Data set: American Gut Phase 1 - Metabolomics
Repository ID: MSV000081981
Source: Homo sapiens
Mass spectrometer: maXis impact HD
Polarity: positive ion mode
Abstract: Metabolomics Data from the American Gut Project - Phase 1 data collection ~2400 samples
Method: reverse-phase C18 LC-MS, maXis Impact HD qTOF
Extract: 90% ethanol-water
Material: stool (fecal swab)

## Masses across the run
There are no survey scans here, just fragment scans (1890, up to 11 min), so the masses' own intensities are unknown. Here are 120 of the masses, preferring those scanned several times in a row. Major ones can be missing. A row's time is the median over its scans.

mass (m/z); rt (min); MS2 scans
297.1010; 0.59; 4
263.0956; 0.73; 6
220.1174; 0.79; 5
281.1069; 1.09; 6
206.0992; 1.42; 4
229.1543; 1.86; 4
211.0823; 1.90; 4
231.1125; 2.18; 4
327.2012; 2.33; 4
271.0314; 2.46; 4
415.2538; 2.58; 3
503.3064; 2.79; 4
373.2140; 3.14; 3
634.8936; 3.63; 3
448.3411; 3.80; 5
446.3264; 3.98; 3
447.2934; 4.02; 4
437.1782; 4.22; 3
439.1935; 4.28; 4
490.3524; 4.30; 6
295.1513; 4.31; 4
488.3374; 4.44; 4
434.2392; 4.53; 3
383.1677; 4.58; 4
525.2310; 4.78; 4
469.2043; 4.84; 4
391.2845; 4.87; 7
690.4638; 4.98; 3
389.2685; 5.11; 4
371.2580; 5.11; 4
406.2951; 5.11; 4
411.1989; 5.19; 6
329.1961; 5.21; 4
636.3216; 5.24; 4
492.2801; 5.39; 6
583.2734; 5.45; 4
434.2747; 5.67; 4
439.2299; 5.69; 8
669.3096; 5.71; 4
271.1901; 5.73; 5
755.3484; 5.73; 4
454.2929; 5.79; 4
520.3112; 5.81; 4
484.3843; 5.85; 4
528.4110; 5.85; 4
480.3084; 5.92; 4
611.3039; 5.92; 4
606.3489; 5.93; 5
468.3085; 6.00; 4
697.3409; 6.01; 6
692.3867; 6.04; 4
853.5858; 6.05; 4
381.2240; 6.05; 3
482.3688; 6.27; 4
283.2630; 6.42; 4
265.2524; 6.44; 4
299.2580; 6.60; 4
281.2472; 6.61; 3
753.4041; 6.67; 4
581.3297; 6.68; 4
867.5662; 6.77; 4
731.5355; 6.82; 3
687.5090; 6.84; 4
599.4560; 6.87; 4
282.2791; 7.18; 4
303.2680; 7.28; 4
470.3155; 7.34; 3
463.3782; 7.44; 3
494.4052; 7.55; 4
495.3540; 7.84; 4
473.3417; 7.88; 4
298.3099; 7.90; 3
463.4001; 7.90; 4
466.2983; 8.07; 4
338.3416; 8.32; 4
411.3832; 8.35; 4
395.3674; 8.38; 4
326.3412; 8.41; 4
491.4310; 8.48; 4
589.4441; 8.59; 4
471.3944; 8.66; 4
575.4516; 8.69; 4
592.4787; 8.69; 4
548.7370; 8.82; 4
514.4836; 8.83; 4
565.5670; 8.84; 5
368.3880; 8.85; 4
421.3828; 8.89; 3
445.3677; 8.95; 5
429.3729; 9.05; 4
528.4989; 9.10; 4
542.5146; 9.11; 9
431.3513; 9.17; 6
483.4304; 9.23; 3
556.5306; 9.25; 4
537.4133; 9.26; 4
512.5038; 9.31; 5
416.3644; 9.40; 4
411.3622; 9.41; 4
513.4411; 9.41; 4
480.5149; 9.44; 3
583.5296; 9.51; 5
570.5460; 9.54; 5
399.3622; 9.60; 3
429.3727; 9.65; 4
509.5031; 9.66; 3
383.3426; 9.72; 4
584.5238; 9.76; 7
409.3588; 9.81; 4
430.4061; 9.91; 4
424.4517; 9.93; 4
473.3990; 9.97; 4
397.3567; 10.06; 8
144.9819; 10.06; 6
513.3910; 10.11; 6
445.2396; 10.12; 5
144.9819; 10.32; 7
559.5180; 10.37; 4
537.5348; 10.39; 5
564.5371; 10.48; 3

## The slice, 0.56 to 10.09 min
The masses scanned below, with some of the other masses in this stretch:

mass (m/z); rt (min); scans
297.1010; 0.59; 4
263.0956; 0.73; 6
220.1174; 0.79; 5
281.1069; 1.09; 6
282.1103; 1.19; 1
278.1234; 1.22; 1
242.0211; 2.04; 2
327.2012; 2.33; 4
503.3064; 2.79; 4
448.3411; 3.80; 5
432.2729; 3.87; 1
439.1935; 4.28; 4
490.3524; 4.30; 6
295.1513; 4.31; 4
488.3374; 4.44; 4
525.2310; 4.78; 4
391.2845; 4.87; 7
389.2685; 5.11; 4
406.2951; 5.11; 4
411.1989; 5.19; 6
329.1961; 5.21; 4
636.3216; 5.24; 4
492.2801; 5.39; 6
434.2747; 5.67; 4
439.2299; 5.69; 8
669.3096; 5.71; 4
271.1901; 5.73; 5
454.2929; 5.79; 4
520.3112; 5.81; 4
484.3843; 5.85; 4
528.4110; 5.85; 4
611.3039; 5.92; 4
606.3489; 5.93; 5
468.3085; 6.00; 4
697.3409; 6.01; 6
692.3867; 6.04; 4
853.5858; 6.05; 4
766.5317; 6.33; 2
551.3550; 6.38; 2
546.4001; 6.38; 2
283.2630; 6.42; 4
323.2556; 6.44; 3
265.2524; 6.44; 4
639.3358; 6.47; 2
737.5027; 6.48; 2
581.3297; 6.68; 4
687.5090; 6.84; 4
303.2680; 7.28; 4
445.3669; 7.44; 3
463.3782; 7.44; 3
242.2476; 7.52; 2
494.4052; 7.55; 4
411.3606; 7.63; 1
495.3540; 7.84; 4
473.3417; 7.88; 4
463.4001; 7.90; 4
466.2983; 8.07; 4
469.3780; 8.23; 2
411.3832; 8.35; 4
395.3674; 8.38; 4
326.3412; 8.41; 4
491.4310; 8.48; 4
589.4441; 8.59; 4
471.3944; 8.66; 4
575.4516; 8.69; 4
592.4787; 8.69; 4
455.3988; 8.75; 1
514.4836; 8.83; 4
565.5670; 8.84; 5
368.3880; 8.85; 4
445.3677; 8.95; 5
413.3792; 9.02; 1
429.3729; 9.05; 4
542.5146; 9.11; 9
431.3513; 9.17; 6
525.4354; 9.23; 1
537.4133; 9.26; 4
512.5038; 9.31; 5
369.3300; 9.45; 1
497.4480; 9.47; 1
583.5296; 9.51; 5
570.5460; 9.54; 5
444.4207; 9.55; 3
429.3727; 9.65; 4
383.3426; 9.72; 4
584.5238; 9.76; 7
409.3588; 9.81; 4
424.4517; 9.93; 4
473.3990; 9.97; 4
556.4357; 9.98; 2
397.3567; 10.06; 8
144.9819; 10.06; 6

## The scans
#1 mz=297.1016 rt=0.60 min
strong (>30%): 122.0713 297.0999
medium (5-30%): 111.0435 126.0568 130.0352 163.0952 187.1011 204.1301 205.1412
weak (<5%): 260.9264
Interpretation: Tentative formulas, best first: C12H17N4O3S+, score 0.08.

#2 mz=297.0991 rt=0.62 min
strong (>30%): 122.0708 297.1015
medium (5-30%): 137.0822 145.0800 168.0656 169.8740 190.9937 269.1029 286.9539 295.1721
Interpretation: Mass differences fit CO to 269.1029. Low-mass fragments fit 168.0656 C8H10NO3+.

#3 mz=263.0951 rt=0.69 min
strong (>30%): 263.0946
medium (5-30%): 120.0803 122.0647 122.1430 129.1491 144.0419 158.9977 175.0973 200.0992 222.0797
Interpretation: Best ion formula, uncertain: C12H15N4OS+. A better scan would help confirm this.

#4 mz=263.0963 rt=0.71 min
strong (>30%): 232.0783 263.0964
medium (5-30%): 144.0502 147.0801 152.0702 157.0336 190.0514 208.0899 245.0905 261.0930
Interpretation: Fragments: 208.0899 C10H14N3S+, 147.0801 C10H11O+. C12H14N4OS, seen as [M+H]+; assigned to Thiochrome, CC1=C(CCO)SC2=Nc3nc(C)ncc3CN21.

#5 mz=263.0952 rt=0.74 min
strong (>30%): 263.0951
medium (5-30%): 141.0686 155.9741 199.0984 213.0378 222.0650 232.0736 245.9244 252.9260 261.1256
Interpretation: Best ion formula, uncertain: C12H15N4OS+.

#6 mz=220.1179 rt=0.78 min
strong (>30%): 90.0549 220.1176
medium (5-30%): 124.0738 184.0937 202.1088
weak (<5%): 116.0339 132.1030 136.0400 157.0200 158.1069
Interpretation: [M+H]+ of C9H17NO5, probably pantothenic acid, CC(C)(CO)C(O)C(=O)NCCC(=O)O. A better scan would help confirm this. Estimated probability 0.86.
Candidates for C9H17NO5 [M+H]+, with the chance of each:
  pantothenic acid, CC(C)(CO)C(O)C(=O)NCCC(=O)O (0.86)
  other (0.14)

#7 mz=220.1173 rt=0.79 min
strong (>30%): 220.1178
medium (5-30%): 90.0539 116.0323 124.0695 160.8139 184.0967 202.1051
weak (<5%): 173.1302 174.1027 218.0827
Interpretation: Mass differences fit H2O to 202.1051, 2 H2O to 184.0967. Fragment formulas: 184.0967 C9H14NO3+, 90.0539 C3H8NO2+. [M+H]+ of C9H17NO5; best candidate, uncertain: pantothenic acid, CC(C)(CO)C(O)C(=O)NCCC(=O)O.

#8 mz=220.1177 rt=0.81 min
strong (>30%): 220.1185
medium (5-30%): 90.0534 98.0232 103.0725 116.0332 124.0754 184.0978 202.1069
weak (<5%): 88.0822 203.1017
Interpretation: Mass differences fit H2O to 202.1069. The ion is C9H18NO5+. A better scan would help confirm this.

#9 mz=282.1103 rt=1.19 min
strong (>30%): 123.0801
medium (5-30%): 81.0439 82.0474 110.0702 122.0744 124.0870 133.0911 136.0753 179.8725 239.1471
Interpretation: Low-mass fragments fit 110.0702 C5H8N3+, 81.0439 C4H5N2+.

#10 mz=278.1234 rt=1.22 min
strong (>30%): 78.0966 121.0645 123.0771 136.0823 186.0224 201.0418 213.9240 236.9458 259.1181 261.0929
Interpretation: No confident match or formula.

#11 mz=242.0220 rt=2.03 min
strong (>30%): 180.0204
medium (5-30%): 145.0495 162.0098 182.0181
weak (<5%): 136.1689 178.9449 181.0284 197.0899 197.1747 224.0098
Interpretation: Tentative formulas, best first: C10H9ClNO4+, score 0.13; C8H8N3O4S+, score 0.11.

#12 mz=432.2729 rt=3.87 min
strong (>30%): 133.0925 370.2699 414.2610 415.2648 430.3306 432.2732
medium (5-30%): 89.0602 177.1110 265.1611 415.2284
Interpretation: Mass differences fit H2O to 414.2610. Low-mass fragments fit 89.0602 C4H9O2+.

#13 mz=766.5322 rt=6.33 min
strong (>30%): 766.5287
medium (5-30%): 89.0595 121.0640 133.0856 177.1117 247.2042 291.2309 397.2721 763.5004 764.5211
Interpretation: Assigned ions: 291.2309 C19H31O2+, 133.0856 C6H13O3+, 89.0595 C4H9O2+. [M+NH4]+ of C39H72O13; best candidate, uncertain: CCCCCCCCCc1ccc(OCCOCCOCCOCCOCCOCCOCCOCCOCCOCCOCCOCCO)cc1. Estimated probability 0.68.
Candidates for C39H72O13 [M+NH4]+, with the chance of each:
  CCCCCCCCCc1ccc(OCCOCCOCCOCCOCCOCCOCCOCCOCCOCCOCCOCCO)cc1 (0.68)
  other (0.32)

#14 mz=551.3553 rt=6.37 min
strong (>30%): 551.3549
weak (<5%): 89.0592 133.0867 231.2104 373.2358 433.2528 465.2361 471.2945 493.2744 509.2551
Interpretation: Best ion formula, uncertain: C31H51O8+. A better scan would help confirm this.

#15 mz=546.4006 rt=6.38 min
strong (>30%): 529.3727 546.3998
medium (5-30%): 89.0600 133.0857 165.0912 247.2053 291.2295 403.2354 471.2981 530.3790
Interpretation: Mass differences fit NH3 to 529.3727. Assigned product ions: 529.3727 C29H53O8+, 291.2295 C19H31O2+, 247.2053 C17H27O+. C29H56NO8+; most likely C29H52O8 as [M+NH4]+. No structure assigned. Estimated probability 0.86.
Candidates for C29H52O8 [M+NH4]+, with the chance of each:
  CCCCCCC(C)(C)c1ccc(OCCOCCOCCOCCOCCOCCOCCO)cc1 (0.21)
  CCCCCCCCCc1ccc(OCCOCCOCCOCCOCCOCCOCCO)cc1 (0.12)
  other (0.67)

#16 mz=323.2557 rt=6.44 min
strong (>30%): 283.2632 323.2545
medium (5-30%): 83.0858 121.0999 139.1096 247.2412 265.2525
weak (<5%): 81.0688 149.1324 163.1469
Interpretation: Assigned product ions: 283.2632 C18H35O2+, 265.2525 C18H33O+, 247.2412 C18H31+. Best ion formula, uncertain: C18H36NaO3+. Estimated probability 0.85.

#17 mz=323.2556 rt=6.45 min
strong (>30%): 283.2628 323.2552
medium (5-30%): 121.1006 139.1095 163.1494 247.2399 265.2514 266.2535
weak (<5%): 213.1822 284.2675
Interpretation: Assigned ions: 283.2628 C18H35O2+, 265.2514 C18H33O+, 139.1095 C7H16NaO+, 121.1006 C9H13+. Best ion formula, uncertain: C18H36NaO3+. Estimated probability 0.85.

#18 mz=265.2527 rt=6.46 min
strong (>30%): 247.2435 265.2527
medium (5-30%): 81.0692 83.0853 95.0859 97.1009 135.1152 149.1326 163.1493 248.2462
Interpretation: The ion is C18H33O+. A better scan would help confirm this.

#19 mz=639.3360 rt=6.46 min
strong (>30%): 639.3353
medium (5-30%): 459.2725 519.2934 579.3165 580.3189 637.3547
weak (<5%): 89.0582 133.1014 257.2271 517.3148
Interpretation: Mass differences fit C6H12O6 to 459.2725. Best ion formula, uncertain: C31H52NaO12+. A better scan would help confirm this. Estimated probability 0.79.

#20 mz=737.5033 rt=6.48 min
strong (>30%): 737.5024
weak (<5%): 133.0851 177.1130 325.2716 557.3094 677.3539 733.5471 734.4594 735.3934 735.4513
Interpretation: Best ion formula, uncertain: C36H74NaO13+. Another ion of the same compound would help confirm this.

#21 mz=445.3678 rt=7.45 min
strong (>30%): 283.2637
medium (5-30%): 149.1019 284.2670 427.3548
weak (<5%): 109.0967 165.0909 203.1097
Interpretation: Mass differences fit H2O to 427.3548. Peaks explained: 427.3548 C29H47O2+, 283.2637 C18H35O2+, 165.0909 C10H13O2+. Best ion formula, uncertain: C29H49O3+. Estimated probability 0.61.

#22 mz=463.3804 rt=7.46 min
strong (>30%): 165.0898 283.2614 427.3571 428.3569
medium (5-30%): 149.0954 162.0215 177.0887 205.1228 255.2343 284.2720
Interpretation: Mass differences fit 2 H2O to 427.3571. Assigned ions: 427.3571 C29H47O2+, 283.2614 C18H35O2+, 165.0898 C10H13O2+, 149.0954 C10H13O+. [M+H]+ of C29H50O4; a weak lead is Cc1c(C)c2c(c(C)c1O)CCC(C)(CCCC(C)CCCC(C)(O)CCCC(C)(C)O)O2 or something close to it. Estimated probability 0.50. Class: Prenol lipids.
Candidates for C29H50O4 [M+H]+, with the chance of each:
  Cc1c(C)c2c(c(C)c1O)CCC(C)(CCCC(C)CCCC(C)(O)CCCC(C)(C)O)O2 (0.37)
  CC1=C(C)C(=O)C(CCC(C)(O)CCCC(C)CCCC(C)CCCC(C)(C)O)=C(C)C1=O (0.10)
  Cc1c(C)c2c(c(C)c1O)CCC(C)(CCCC(C)CC(O)CC(C)CCCC(C)(C)O)O2 (0.09)
  Cc1c(C)c2c(c(C)c1O)CC(O)C(C)(CCCC(C)CCCC(C)CCCC(C)CO)O2 (in silico) (0.04)
  other (0.40)

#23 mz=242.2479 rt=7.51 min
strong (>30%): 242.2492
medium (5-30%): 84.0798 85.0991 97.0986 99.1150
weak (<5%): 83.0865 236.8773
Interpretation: Best ion formula, uncertain: C15H32NO+. A better scan would help confirm this.

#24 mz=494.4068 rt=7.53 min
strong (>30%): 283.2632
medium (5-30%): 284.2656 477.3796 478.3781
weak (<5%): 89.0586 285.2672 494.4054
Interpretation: Mass differences fit NH3 to 477.3796. The ion is C26H56NO7+. Much of the strong signal is not assigned to this ion.

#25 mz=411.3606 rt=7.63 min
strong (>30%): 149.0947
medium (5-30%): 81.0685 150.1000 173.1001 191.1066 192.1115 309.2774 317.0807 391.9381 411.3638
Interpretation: Best ion formula, uncertain: C29H47O+. Another ion of the same compound would help confirm this. Estimated probability 0.66.

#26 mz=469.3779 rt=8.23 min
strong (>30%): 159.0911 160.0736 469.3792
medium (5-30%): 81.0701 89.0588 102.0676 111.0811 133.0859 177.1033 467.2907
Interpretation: The ion is C30H49N2O2+. A better scan would help confirm this.

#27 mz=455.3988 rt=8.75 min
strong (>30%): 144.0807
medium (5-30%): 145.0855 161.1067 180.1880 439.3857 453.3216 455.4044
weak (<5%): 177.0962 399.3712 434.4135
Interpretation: Likely tryptamine-C20:0, CCCCCCCCCCCCCCCCCCCC(=O)NCCc1c[nH]c2ccccc12 or a close isomer (C30H50N2O, [M+H]+). A better scan would help confirm this. Estimated probability 0.72.

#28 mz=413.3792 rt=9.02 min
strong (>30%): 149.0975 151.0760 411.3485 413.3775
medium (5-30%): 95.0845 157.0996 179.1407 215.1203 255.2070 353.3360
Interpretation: Best ion formula, uncertain: C29H49O+. A better scan would help confirm this. Much of the strong signal is not assigned to this ion.

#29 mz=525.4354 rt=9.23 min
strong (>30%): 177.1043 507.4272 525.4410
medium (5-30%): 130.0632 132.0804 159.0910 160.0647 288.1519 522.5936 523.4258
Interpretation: Low-mass fragments fit 159.0910 C10H11N2+, 132.0804 C9H10N+.

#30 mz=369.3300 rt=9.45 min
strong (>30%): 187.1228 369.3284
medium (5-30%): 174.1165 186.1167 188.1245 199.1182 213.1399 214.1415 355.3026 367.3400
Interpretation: Unassigned.

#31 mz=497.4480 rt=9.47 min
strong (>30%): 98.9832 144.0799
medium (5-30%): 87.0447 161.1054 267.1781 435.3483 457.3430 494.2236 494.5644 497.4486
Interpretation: Likely Tricosanoic acid tryptamide, CCCCCCCCCCCCCCCCCCCCCCC(=O)NCCc1c[nH]c2ccccc12 or a close isomer (C33H56N2O, [M+H]+). Much of the strong signal is not assigned to this ion.

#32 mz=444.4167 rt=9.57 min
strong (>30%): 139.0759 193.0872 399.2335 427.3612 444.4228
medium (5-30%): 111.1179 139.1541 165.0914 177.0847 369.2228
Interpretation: Low-mass fragments fit 165.0914 C10H13O2+.

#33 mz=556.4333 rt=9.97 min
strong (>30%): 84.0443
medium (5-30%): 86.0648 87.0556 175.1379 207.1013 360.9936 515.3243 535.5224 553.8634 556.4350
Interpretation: Low-mass fragments fit 87.0556 C3H7N2O+, 84.0443 C4H6NO+.

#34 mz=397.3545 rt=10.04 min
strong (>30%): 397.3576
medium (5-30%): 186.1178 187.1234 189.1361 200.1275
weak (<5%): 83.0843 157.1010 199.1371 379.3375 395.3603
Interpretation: Low-mass fragments fit 157.1010 C12H13+, 83.0843 C6H11+.

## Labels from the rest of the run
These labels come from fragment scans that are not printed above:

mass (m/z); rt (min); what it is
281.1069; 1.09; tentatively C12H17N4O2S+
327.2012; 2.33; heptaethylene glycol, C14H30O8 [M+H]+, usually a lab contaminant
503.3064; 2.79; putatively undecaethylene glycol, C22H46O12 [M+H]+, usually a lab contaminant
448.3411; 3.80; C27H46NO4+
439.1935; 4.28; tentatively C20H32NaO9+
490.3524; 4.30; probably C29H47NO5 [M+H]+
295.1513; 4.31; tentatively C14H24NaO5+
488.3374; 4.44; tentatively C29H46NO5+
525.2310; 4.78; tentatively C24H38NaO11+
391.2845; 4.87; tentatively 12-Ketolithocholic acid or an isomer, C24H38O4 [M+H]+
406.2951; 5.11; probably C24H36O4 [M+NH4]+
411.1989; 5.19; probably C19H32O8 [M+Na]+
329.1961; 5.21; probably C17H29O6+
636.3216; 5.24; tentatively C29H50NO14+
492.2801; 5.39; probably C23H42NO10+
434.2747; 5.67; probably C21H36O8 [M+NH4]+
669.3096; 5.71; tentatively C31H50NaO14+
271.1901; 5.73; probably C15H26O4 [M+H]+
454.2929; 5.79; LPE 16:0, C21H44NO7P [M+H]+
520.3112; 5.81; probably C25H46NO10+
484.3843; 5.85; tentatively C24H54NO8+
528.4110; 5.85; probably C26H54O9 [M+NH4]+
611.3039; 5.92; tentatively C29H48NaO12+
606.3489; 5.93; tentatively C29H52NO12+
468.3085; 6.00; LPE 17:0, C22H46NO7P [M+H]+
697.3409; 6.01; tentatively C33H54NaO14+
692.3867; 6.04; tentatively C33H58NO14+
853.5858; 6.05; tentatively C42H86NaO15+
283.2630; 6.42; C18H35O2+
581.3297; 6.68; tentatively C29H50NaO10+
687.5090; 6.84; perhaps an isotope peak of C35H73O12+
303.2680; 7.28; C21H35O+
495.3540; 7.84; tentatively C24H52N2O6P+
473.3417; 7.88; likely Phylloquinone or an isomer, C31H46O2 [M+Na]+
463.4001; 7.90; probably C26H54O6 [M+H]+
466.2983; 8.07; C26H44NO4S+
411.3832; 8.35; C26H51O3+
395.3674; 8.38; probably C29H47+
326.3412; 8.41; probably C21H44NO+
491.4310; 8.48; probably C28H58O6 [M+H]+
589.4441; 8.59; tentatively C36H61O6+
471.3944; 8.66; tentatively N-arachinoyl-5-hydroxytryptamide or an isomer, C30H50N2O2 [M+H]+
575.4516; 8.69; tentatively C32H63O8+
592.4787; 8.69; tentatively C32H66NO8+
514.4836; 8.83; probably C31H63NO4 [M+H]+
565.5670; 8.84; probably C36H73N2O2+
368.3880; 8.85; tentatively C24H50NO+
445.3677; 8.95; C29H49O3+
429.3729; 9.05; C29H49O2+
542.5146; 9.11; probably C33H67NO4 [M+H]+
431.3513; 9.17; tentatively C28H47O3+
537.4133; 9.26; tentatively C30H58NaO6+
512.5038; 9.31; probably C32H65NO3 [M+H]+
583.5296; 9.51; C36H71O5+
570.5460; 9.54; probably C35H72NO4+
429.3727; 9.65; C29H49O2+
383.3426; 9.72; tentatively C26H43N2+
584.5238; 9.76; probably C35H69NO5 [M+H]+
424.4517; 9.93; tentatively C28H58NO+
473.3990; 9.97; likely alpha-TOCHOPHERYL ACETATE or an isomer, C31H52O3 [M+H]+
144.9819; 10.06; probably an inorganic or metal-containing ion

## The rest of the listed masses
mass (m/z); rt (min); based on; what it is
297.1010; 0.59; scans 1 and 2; unlabelled
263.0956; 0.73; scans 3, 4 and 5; likely Thiochrome, C12H14N4OS [M+H]+
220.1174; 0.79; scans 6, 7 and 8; likely pantothenic acid, C9H17NO5 [M+H]+
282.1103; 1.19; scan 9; unlabelled
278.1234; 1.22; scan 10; unlabelled
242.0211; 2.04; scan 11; unlabelled
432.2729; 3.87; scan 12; unlabelled
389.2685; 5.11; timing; probably [M+H]+ of the molecule that gives 406.2951 (C24H36O4)
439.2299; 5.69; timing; probably [M+Na]+ of the molecule that gives 434.2747 (C21H36O8)
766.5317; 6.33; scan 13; tentatively CCCCCCCCCc1ccc(OCCOCCOCCOCCOCCOCCOCCOCCOCCOCCOCCOCCO)cc1, C39H72O13 [M+NH4]+, usually a lab contaminant
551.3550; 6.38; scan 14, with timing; tentatively C31H51O8+, though it may just be [M+Na]+ of the molecule that gives 546.4001 (C29H52O8)
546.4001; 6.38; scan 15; probably C29H52O8 [M+NH4]+, in a PEG-type series, so probably a contaminant
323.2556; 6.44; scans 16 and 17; tentatively C18H36NaO3+
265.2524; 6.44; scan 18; probably C18H33O+
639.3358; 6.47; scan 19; tentatively C31H52NaO12+
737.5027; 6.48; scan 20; tentatively C36H74NaO13+
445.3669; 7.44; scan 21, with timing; probably [M+H-H2O]+ of the molecule that gives 463.3782 (C29H50O4)
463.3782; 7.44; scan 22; tentatively Cc1c(C)c2c(c(C)c1O)CCC(C)(CCCC(C)CCCC(C)(O)CCCC(C)(C)O)O2 or an isomer, C29H50O4 [M+H]+
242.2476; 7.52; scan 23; tentatively C15H32NO+
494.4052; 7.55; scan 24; probably C26H56NO7+ (the spectrum may be mixed)
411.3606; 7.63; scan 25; tentatively C29H47O+
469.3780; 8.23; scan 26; probably C30H49N2O2+
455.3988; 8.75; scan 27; likely tryptamine-C20:0 or an isomer, C30H50N2O [M+H]+
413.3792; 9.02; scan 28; tentatively C29H49O+ (the spectrum may be mixed)
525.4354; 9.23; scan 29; unlabelled
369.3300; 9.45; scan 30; unlabelled
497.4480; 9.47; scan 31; likely Tricosanoic acid tryptamide or an isomer, C33H56N2O [M+H]+ (the spectrum may be mixed)
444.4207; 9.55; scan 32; unlabelled
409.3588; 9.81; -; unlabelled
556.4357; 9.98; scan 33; unlabelled
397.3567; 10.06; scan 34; unlabelled

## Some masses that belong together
- At 5.11 min, 2 masses probably come from one molecule, C24H36O4: 406.2951 [M+NH4]+ and 389.2685 [M+H]+.
- At 5.67 min, 2 masses probably come from one molecule, C21H36O8: 434.2747 [M+NH4]+ and 439.2299 [M+Na]+.
- At 7.44 min, 2 masses probably come from one molecule, tentatively Cc1c(C)c2c(c(C)c1O)CCC(C)(CCCC(C)CCCC(C)(O)CCCC(C)(C)O)O2 or an isomer (C29H50O4): 463.3782 [M+H]+ and 445.3669 [M+H-H2O]+.